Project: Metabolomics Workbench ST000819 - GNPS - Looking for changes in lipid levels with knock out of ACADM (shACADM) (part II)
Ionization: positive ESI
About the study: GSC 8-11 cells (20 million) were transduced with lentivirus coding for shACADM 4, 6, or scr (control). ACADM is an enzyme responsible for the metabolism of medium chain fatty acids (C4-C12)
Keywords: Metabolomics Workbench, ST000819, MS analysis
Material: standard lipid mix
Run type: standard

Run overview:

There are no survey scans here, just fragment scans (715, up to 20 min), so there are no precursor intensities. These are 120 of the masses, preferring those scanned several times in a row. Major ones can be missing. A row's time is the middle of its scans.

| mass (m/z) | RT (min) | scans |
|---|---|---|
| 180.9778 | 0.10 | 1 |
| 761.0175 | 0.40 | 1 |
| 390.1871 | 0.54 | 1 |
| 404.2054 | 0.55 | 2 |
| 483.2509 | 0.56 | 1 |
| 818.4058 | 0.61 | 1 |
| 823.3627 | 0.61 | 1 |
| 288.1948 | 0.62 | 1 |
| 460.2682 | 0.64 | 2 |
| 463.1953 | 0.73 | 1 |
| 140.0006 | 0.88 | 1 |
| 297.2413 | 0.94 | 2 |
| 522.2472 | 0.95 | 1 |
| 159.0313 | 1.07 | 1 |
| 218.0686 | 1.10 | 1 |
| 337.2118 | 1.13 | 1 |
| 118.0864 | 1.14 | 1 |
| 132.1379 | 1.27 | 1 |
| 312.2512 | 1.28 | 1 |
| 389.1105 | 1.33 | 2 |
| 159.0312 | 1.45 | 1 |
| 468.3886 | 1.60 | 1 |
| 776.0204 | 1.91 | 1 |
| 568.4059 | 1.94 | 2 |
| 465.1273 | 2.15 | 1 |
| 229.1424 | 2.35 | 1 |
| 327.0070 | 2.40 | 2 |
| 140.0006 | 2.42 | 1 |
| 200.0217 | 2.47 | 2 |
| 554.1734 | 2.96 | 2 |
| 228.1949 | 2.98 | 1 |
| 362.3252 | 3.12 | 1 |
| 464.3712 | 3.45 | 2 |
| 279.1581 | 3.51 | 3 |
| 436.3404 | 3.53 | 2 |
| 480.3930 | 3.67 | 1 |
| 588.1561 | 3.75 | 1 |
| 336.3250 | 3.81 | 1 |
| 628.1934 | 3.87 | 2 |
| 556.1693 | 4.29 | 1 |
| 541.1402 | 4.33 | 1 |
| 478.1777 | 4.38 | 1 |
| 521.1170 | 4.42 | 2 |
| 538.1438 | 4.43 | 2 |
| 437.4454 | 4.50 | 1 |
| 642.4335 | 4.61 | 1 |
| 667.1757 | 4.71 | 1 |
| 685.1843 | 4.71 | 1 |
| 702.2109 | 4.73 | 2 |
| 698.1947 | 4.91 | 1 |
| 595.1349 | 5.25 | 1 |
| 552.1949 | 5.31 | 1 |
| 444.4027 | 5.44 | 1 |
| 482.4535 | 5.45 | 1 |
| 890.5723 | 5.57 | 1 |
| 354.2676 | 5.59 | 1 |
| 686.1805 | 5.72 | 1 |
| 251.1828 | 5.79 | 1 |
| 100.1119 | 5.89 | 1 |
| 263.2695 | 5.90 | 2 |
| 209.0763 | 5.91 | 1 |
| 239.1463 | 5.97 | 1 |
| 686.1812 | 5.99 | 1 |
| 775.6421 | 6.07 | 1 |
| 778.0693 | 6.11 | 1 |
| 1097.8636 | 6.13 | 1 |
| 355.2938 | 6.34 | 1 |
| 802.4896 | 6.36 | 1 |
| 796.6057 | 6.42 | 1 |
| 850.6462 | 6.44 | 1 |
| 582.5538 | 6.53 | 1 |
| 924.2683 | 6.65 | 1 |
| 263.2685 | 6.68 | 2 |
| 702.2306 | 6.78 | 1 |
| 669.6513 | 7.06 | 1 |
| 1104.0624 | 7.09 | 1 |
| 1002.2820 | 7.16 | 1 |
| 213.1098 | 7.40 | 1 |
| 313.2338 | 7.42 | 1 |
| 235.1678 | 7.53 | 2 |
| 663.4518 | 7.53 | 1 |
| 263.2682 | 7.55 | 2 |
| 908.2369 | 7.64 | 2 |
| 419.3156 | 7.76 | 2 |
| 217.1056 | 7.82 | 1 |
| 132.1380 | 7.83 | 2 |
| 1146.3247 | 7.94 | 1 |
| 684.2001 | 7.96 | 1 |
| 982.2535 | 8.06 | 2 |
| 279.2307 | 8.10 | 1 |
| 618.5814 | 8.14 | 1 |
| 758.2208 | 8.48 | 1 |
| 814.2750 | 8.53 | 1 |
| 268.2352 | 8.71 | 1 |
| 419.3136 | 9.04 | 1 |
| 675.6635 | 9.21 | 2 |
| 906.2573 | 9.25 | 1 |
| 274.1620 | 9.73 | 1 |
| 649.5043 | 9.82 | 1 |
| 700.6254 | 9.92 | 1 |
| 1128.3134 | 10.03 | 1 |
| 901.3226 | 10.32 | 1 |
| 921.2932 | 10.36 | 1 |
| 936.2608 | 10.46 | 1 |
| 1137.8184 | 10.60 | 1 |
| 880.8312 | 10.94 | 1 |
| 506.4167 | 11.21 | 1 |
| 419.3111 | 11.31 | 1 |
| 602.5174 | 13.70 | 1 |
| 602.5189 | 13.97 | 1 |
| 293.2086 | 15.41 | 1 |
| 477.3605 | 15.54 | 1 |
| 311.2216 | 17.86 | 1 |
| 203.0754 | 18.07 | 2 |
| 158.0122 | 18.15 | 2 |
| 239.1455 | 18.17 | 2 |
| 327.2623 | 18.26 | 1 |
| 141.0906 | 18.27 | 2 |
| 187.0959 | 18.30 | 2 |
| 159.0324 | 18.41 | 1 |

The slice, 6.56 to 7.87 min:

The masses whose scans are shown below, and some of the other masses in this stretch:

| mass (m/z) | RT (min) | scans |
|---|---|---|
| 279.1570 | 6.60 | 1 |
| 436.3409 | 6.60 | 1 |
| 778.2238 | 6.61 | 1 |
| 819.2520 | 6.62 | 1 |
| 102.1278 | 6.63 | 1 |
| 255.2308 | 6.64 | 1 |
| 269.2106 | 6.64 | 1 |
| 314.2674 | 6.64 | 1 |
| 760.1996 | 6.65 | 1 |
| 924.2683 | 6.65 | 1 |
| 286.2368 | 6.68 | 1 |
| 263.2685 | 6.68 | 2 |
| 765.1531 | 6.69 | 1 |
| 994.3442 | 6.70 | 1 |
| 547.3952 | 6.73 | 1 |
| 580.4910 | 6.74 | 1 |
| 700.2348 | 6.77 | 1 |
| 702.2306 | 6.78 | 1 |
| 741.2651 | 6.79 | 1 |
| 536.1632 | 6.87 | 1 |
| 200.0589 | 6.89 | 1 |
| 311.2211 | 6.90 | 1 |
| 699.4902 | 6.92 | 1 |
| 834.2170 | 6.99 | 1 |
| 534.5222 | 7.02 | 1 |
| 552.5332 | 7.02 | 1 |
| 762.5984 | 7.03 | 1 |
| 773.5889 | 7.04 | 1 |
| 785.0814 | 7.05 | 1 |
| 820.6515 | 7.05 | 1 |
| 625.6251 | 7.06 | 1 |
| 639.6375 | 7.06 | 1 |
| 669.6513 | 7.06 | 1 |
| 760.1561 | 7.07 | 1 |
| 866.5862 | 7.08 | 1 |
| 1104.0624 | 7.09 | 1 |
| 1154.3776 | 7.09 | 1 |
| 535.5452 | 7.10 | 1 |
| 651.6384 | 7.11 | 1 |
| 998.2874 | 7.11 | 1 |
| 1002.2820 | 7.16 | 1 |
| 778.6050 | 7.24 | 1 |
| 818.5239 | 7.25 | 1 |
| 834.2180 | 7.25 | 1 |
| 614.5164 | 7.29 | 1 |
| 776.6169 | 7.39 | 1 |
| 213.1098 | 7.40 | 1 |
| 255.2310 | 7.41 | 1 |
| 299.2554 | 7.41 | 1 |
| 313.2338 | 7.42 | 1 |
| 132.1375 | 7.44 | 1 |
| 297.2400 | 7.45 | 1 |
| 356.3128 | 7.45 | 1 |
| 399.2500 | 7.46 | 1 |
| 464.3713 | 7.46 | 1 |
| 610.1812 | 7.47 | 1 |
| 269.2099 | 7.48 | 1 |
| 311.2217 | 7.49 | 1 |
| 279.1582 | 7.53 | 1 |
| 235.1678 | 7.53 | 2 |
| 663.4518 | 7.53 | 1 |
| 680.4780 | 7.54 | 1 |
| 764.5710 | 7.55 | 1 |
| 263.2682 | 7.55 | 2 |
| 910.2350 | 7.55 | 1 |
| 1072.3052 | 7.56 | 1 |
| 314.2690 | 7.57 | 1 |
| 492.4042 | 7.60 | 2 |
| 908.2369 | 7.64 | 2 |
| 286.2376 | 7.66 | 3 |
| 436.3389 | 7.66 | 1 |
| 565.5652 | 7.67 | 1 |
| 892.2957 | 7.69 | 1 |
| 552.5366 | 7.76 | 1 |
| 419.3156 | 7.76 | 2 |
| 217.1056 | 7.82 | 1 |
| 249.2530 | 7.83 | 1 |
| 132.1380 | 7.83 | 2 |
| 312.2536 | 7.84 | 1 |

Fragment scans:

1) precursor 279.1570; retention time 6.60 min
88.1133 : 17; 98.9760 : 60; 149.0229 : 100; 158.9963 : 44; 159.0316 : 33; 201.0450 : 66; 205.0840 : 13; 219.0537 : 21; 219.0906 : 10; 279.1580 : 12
Reads as calcium adduct ion (CaC10H27N2O4+). Estimated probability 0.73.

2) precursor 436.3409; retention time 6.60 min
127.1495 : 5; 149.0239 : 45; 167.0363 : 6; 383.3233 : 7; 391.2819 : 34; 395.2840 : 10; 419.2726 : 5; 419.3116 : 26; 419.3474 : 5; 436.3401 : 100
Tentative composition C26H46NO4+. Estimated probability 0.87. Class: Benzene and substituted derivatives.
Ranked candidates for C26H42O4 [M+NH4]+:
- 0.25 Diisononyl phthalate, CC(C)CCCCCCOC(=O)c1ccccc1C(=O)OCCCCCCC(C)C
- 0.07 Dinonyl phthalate, CCCCCCCCCOC(=O)c1ccccc1C(=O)OCCCCCCCCC
- 0.05 Octyl decyl phthalate, CCCCCCCCCCOC(=O)c1ccccc1C(=O)OCCCCCCCC
- 0.04 2-(2-methylheptadecan-7-yloxycarbonyl)benzoic acid, CCCCCCCCCCC(CCCCC(C)C)OC(=O)c1ccccc1C(=O)O
- 0.04 2-(11-methylheptadecoxycarbonyl)benzoic acid, CCCCCCC(C)CCCCCCCCCCOC(=O)c1ccccc1C(=O)O
- 0.55 other
Assigned peaks:
- 149.0239 C8H5O3+
- 391.2819 C24H39O4+ (C2H7N lost)
- 419.3116 C26H43O4+ (NH3 lost)
- 436.3401 C26H46NO4+ precursor

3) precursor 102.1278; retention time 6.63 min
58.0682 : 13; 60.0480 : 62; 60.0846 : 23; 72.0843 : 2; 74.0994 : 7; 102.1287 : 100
Tentative composition C6H16N+.

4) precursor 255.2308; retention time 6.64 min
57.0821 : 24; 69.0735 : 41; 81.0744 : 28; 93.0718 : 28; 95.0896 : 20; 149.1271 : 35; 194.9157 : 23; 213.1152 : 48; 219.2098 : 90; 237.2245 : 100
Composition C16H31O2+; not identified further.

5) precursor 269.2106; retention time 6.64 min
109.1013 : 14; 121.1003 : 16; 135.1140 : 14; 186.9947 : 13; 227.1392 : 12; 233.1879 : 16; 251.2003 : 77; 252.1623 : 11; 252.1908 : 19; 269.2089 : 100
Composition C16H29O3+; not identified further. Estimated probability 0.97.
Ranked candidates for C16H28O3 [M+H]+:
- 0.10 2-heptyl-6-hydroxy-2,3,6,7,8,9-hexahydrooxecin-10-one, CCCCCCCC1CC=CC(O)CCCC(=O)O1
- 0.90 other
Assigned peaks:
- 109.1013 C8H13+
- 121.1003 C9H13+
- 233.1879 C16H25O+ (2 H2O lost)
- 251.2003 C16H27O2+ (H2O lost)
- 269.2089 C16H29O3+ precursor

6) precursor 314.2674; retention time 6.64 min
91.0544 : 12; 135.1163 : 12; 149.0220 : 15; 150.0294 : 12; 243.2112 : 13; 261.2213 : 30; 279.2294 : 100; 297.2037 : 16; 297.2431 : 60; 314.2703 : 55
Ion C18H36NO3+, likely [M+NH4]+ of C18H32O3; structure open. Estimated probability 0.82.
Assigned peaks:
- 91.0544 C7H7+
- 135.1163 C10H15+
- 243.2112 C18H27+
- 261.2213 C18H29O+ (2 H2O + NH3 lost)
- 279.2294 C18H31O2+ (H2O + NH3 lost)
- 297.2431 C18H33O3+ (NH3 lost)
- 314.2703 C18H36NO3+ precursor

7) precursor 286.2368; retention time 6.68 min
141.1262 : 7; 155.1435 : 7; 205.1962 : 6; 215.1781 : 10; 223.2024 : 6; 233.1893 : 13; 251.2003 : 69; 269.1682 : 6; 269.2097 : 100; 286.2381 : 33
Tentative composition C16H32NO3+. Estimated probability 0.80.
Assigned peaks:
- 141.1262 C9H17O+
- 155.1435 C10H19O+
- 205.1962 C15H25+
- 215.1781 C16H23+
- 233.1893 C16H25O+ (2 H2O + NH3 lost)
- 251.2003 C16H27O2+ (H2O + NH3 lost)
- 269.2097 C16H29O3+ (NH3 lost)
- 286.2381 C16H32NO3+ precursor

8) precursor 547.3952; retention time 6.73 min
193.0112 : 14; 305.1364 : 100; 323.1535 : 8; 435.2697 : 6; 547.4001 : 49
Ion C33H55O6+, likely [M+H]+ of C33H54O6; structure open. Estimated probability 0.96. Class: Benzene and substituted derivatives.
Assigned peaks:
- 193.0112 C9H5O5+
- 305.1364 C17H21O5+
- 435.2697 C25H39O6+
- 547.4001 C33H55O6+ precursor

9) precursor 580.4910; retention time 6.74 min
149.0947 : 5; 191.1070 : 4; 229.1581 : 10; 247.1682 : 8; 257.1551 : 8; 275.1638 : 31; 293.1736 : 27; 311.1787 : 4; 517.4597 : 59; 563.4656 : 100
Ion C35H66NO5+, likely [M+NH4]+ of C35H62O5; structure open. Estimated probability 0.89.
Assigned peaks:
- 149.0947 C10H13O+
- 229.1581 C16H21O+
- 247.1682 C16H23O2+
- 257.1551 C17H21O2+
- 275.1638 C17H23O3+
- 293.1736 C17H25O4+
- 517.4597 C34H61O3+ (CH5NO2 lost)
- 563.4656 C35H63O5+ (NH3 lost)

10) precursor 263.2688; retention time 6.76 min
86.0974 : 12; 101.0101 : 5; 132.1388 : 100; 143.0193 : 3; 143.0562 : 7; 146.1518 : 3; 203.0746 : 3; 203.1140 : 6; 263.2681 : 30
Tentative composition C14H35N2O2+. Another ion of the same compound would help confirm this. Estimated probability 0.59.
Assigned peaks:
- 86.0974 C5H12N+
- 132.1388 C7H18NO+
- 263.2681 C14H35N2O2+ precursor

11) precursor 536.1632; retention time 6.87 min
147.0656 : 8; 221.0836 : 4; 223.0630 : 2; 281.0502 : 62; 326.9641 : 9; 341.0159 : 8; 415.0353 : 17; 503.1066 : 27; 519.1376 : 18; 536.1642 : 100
Reads as siloxane background ion. Estimated probability 0.95.

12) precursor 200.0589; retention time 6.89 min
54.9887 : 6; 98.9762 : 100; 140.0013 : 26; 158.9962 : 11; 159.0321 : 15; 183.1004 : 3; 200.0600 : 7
Reads as calcium adduct ion (CaC7H14NO3+). Estimated probability 0.58.

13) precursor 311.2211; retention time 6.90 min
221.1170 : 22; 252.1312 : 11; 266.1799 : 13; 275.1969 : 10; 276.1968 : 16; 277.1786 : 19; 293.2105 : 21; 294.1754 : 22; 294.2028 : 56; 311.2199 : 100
Tentative composition C18H31O4+.

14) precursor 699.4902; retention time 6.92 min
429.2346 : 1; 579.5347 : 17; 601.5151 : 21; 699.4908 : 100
Ion C37H73NaO8P+, likely [M+Na]+ of C37H73O8P; structure open. Estimated probability 0.80. Class: Glycerophospholipids.
Assigned peaks:
- 579.5347 C35H72NaO4+
- 601.5151 C37H70NaO4+ (H3PO4 lost)
- 699.4908 C37H73NaO8P+ precursor

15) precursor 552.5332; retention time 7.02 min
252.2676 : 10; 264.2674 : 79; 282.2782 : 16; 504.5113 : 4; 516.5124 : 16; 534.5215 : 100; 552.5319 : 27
Fragments are those of a ceramide. Mass fits Cer 18:1;O2/17:0, C35H69NO3, as [M+H]+.
Assigned peaks:
- 252.2676 C17H34N+
- 264.2674 C18H34N+
- 282.2782 C18H36NO+
- 504.5113 C34H66NO+ (CH4O2 lost)
- 516.5124 C35H66NO+ (2 H2O lost)
- 534.5215 C35H68NO2+ (H2O lost)
- 552.5319 C35H70NO3+ precursor

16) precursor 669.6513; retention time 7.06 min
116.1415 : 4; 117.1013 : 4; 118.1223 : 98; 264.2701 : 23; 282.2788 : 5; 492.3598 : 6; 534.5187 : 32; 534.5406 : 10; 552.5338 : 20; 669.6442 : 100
Fragments with one fitting formula: 118.1223 C6H16NO+. Candidate ion formulas, none certain: C41H85N2O4+, score 0.08. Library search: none.

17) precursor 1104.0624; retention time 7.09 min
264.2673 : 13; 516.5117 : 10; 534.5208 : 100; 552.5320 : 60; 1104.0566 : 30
Comes out with scan 15, and the two masses fit one molecule, C35H69NO3, as [M+H]+ there and [2M+H]+ here. The ion is then C70H139N2O6+.

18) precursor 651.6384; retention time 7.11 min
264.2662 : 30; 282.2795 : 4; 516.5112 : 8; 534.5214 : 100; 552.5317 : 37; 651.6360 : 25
Lipid Cer 41:2;O2 (C41H79NO3, [M+NH4]+); chains and positions are not fixed. Estimated probability 0.91.
Assigned peaks:
- 264.2662 C18H34N+
- 282.2795 C18H36NO+
- 534.5214 C35H68NO2+
- 552.5317 C35H70NO3+ (C6H13N lost)
- 651.6360 C41H83N2O3+ precursor

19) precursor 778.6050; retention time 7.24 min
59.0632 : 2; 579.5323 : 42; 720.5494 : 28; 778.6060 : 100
Tentative composition C44H86NNaO6P+. Another ion of the same compound would help confirm this.

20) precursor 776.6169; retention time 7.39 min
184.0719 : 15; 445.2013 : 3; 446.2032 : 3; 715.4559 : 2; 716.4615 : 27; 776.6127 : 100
phosphatidylcholine; PC 35:0; C43H86NO8P; [M+H]+. Only the total of carbons and double bonds is known.
Assigned peaks:
- 184.0719 C5H15NO4P+
- 776.6127 C43H87NO8P+ precursor

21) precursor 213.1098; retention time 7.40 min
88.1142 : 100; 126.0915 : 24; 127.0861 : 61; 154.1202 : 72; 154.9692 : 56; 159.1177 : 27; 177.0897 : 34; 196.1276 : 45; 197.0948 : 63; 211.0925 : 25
Mass differences fit 2 H2O to 177.0897. Formula: undetermined. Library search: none.

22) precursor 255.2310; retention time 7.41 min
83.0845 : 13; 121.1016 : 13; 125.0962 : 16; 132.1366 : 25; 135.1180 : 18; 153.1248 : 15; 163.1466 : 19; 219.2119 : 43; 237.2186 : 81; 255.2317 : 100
Composition C16H31O2+; not identified further. Estimated probability 1.00.
Assigned peaks:
- 83.0845 C6H11+
- 121.1016 C9H13+
- 125.0962 C8H13O+
- 219.2119 C16H27+ (2 H2O lost)
- 237.2186 C16H29O+ (H2O lost)
- 255.2317 C16H31O2+ precursor

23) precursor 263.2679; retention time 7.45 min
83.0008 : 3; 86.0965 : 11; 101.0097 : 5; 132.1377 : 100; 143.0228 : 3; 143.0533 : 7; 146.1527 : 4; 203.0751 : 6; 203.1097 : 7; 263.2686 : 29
Tentative composition C14H35N2O2+. Another ion of the same compound would help confirm this. Estimated probability 0.63.
Assigned peaks:
- 86.0965 C5H12N+
- 132.1377 C7H18NO+
- 146.1527 C8H20NO+
- 263.2686 C14H35N2O2+ precursor

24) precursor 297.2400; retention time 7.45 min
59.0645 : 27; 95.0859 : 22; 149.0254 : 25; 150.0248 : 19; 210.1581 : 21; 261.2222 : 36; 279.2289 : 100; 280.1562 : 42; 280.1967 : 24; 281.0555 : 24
Mass differences fit H2O to 279.2289. Fragments with one fitting formula: 95.0859 C7H11+. Formula: undetermined. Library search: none.

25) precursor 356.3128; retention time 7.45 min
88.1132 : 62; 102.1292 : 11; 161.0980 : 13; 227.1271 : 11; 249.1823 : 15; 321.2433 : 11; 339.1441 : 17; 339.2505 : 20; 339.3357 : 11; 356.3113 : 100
Fragments with one fitting formula: 88.1132 C5H14N+. Formula: undetermined. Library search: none.

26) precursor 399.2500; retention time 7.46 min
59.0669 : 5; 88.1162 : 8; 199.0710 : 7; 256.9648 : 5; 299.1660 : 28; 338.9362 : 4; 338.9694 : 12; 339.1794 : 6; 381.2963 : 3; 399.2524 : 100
Tentative composition C18H40O7P+. The call may need more than this one scan.

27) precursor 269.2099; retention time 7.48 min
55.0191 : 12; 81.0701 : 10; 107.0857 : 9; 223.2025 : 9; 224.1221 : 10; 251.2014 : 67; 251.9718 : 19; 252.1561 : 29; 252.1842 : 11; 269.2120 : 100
Tentative composition C16H29O3+. Estimated probability 0.84.
Assigned peaks:
- 55.0191 C3H3O+
- 81.0701 C6H9+
- 107.0857 C8H11+
- 251.2014 C16H27O2+ (H2O lost)
- 269.2120 C16H29O3+ precursor

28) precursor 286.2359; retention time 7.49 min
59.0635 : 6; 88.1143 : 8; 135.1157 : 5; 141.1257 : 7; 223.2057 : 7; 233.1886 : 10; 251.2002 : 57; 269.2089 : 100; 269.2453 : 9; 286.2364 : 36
Tentative composition C16H32NO3+. Estimated probability 0.80.
Assigned peaks:
- 135.1157 C10H15+
- 141.1257 C9H17O+
- 223.2057 C15H27O+ (CH5NO2 lost)
- 233.1886 C16H25O+ (2 H2O + NH3 lost)
- 251.2002 C16H27O2+ (H2O + NH3 lost)
- 269.2089 C16H29O3+ (NH3 lost)
- 286.2364 C16H32NO3+ precursor

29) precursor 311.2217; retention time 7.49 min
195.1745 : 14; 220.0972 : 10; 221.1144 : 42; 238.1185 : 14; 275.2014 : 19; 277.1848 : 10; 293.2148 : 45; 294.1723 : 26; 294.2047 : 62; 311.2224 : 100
Tentative composition C18H31O4+.

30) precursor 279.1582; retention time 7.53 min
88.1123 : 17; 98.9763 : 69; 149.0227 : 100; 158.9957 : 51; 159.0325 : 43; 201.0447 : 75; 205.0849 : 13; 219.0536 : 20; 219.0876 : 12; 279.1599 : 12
Reads as calcium adduct ion (CaC10H27N2O4+). Estimated probability 0.73.

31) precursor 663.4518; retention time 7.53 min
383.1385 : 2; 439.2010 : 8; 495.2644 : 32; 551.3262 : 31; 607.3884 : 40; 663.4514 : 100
[M+H]+, C42H63O4P, C(C)(C)(C)c1cc(C(C)(C)C)ccc1OP(=O)(Oc1ccc(C(C)(C)C)cc1C(C)(C)C)Oc1ccc(C(C)(C)C)cc1C(C)(C)C, Tris(2,4-di-tert-butylphenyl)phosphate [level 2]. Class: Organic acids and derivatives / Organic phosphoric acids and derivatives.
Assigned peaks:
- 383.1385 C22H24O4P+
- 439.2010 C26H32O4P+
- 495.2644 C30H40O4P+
- 551.3262 C34H48O4P+
- 607.3884 C38H56O4P+ (C4H8 lost)
- 663.4514 C42H64O4P+ precursor

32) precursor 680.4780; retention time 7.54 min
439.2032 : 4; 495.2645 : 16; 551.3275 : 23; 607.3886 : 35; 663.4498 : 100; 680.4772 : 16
Elutes with scan 31, and the two masses fit one molecule, C42H63O4P, as [M+H]+ there and [M+NH4]+ here. [M+NH4]+ of C42H63O4P; best candidate, uncertain: Tris(2,4-di-tert-butylphenyl)phosphate, CC(C)(C)c1ccc(OP(=O)(Oc2ccc(C(C)(C)C)cc2C(C)(C)C)Oc2ccc(C(C)(C)C)cc2C(C)(C)C)c(C(C)(C)C)c1. Estimated probability 0.54. Class: Organic phosphoric acids and derivatives.
Ranked candidates for C42H63O4P [M+NH4]+:
- 0.54 Tris(2,4-di-tert-butylphenyl)phosphate, CC(C)(C)c1ccc(OP(=O)(Oc2ccc(C(C)(C)C)cc2C(C)(C)C)Oc2ccc(C(C)(C)C)cc2C(C)(C)C)c(C(C)(C)C)c1
- 0.04 tris(3,5-ditert-butylphenyl) phosphate, CC(C)(C)c1cc(OP(=O)(Oc2cc(C(C)(C)C)cc(C(C)(C)C)c2)Oc2cc(C(C)(C)C)cc(C(C)(C)C)c2)cc(C(C)(C)C)c1
- 0.42 other
Assigned peaks:
- 495.2645 C30H40O4P+
- 551.3275 C34H48O4P+
- 607.3886 C38H56O4P+ (C4H11N lost)
- 663.4498 C42H64O4P+ (NH3 lost)
- 680.4772 C42H67NO4P+ precursor

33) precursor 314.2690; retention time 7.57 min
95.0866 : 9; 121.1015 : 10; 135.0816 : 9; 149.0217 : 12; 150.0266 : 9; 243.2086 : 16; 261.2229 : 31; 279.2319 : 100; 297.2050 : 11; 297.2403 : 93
Ion C18H36NO3+, likely [M+NH4]+ of C18H32O3; structure open. Estimated probability 0.84.
Assigned peaks:
- 121.1015 C9H13+
- 243.2086 C18H27+
- 279.2319 C18H31O2+ (H2O + NH3 lost)
- 297.2403 C18H33O3+ (NH3 lost)

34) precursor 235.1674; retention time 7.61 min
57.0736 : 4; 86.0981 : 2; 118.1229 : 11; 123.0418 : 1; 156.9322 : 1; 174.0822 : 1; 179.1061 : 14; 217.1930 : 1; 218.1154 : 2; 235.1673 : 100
Mass differences fit C4H8 to 179.1061. Fragments with one fitting formula: 118.1229 C6H16NO+. Formula: undetermined. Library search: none.

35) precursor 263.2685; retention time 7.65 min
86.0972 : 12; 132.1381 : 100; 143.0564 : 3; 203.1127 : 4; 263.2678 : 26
Tentative composition C14H35N2O2+. Another ion of the same compound would help confirm this. Estimated probability 0.83.
Assigned peaks:
- 86.0972 C5H12N+
- 132.1381 C7H18NO+
- 263.2678 C14H35N2O2+ precursor

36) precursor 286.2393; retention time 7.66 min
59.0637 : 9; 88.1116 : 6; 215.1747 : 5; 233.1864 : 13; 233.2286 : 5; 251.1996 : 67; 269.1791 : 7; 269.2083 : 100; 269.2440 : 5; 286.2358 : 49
Tentative composition C16H32NO3+. Estimated probability 0.80.
Assigned peaks:
- 88.1116 C5H14N+
- 251.1996 C16H27O2+ (H2O + NH3 lost)
- 269.2083 C16H29O3+ (NH3 lost)
- 286.2358 C16H32NO3+ precursor

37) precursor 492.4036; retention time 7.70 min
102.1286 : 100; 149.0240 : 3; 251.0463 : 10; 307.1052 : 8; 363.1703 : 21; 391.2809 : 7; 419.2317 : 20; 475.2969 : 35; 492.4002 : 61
Tentative composition C30H54NO4+. The call may need more than this one scan. Estimated probability 0.69.
Assigned peaks:
- 391.2809 C24H39O4+
- 492.4002 C30H54NO4+ precursor

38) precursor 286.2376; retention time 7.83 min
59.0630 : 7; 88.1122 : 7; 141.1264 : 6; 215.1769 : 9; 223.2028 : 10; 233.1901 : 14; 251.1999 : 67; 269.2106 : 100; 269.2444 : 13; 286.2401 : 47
Tentative composition C16H32NO3+. Estimated probability 0.80.
Assigned peaks:
- 88.1122 C5H14N+
- 141.1264 C9H17O+
- 215.1769 C16H23+
- 233.1901 C16H25O+ (2 H2O + NH3 lost)
- 251.1999 C16H27O2+ (H2O + NH3 lost)
- 269.2106 C16H29O3+ (NH3 lost)
- 286.2401 C16H32NO3+ precursor

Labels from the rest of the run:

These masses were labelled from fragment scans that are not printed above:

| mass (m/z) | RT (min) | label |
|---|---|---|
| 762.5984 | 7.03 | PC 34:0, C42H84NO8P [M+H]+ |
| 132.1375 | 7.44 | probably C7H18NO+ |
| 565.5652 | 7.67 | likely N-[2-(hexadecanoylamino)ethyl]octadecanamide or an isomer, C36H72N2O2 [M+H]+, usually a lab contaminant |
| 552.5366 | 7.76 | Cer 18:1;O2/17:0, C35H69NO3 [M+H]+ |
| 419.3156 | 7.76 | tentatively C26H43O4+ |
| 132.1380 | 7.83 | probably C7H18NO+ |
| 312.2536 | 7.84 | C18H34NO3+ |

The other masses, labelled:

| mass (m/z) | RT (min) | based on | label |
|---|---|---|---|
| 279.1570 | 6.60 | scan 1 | probably a calcium adduct ion |
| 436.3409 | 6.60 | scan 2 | tentatively C26H46NO4+ |
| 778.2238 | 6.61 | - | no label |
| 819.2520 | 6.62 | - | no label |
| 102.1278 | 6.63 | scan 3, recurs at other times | tentatively C6H16N+ (perhaps background, or a peak's tail) |
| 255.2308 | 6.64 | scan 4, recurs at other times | probably C16H31O2+ (perhaps background, or a peak's tail) |
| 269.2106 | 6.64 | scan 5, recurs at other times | C16H29O3+ (perhaps background, or a peak's tail) |
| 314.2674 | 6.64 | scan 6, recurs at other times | probably C18H32O3 [M+NH4]+ (perhaps background, or a peak's tail) |
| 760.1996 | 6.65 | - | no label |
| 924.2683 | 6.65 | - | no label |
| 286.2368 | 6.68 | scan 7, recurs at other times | tentatively C16H32NO3+ (perhaps background, or a peak's tail) |
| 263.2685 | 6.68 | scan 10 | tentatively C14H35N2O2+ |
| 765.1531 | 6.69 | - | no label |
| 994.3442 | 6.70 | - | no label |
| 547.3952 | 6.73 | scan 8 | probably C33H54O6 [M+H]+ |
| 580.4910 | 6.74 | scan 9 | probably C35H62O5 [M+NH4]+ |
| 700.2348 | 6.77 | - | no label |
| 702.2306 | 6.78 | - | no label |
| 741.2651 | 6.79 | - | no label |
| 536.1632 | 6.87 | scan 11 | probably a siloxane background ion |
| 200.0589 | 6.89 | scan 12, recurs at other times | probably a calcium adduct ion (perhaps background, or a peak's tail) |
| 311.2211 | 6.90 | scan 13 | tentatively C18H31O4+ |
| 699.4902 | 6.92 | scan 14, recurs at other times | probably C37H73O8P [M+Na]+ (perhaps background, or a peak's tail) |
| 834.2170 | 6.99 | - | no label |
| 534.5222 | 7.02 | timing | probably [M+H-H2O]+ of the molecule that gives 552.5332 (Cer 18:1;O2/17:0) |
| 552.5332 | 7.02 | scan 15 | Cer 18:1;O2/17:0, C35H69NO3 [M+H]+ |
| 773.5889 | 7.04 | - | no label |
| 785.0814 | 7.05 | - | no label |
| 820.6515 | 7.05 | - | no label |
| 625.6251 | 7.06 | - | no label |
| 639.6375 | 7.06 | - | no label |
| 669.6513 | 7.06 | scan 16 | no label |
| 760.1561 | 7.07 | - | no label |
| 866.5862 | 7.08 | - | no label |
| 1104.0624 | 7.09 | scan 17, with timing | probably [2M+H]+ of the molecule that gives 552.5332 (Cer 18:1;O2/17:0) |
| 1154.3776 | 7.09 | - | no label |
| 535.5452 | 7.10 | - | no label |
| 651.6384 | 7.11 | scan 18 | Cer 41:2;O2, C41H79NO3 [M+NH4]+ |
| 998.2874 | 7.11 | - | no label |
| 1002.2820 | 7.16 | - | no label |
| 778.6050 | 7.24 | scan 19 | tentatively C44H86NNaO6P+ |
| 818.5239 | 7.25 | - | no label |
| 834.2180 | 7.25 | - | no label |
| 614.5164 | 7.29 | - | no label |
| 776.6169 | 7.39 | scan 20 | PC 35:0, C43H86NO8P [M+H]+ |
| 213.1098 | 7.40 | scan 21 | no label |
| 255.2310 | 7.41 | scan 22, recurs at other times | C16H31O2+ (perhaps background, or a peak's tail) |
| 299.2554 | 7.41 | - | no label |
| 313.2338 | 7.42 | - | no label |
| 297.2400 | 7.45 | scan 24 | no label |
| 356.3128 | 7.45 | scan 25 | no label |
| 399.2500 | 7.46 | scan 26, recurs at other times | tentatively C18H40O7P+ (perhaps background, or a peak's tail) |
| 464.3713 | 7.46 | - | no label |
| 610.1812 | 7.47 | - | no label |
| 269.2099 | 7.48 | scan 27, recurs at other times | tentatively C16H29O3+ (perhaps background, or a peak's tail) |
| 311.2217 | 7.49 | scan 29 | tentatively C18H31O4+ |
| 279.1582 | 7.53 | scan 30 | probably a calcium adduct ion |
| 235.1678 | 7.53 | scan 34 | no label |
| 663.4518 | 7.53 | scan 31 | putatively Tris(2,4-di-tert-butylphenyl)phosphate, C42H63O4P [M+H]+, usually a lab contaminant |
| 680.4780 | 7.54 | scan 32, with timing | probably [M+NH4]+ of the molecule that gives 663.4518 (putatively Tris(2,4-di-tert-butylphenyl)phosphate), usually a lab contaminant |
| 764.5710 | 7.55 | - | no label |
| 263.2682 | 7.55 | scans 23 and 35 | tentatively C14H35N2O2+ |
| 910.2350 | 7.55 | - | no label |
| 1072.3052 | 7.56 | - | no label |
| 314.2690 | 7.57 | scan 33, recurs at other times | probably C18H32O3 [M+NH4]+ (perhaps background, or a peak's tail) |
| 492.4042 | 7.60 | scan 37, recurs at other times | tentatively C30H54NO4+ (perhaps background, or a peak's tail) |
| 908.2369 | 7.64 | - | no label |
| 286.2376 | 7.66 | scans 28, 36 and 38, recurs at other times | tentatively C16H32NO3+ (perhaps background, or a peak's tail) |
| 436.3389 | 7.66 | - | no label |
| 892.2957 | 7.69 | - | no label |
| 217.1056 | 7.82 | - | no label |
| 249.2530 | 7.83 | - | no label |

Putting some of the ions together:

- At 7.02 min, 3 masses probably come from one molecule, Cer 18:1;O2/17:0 (C35H69NO3): 552.5332 [M+H]+, 534.5222 [M+H-H2O]+ and 1104.0624 [2M+H]+.
- At 7.53 min, 2 masses probably come from one molecule, putatively Tris(2,4-di-tert-butylphenyl)phosphate (C42H63O4P), usually a lab contaminant: 663.4518 [M+H]+ and 680.4780 [M+NH4]+.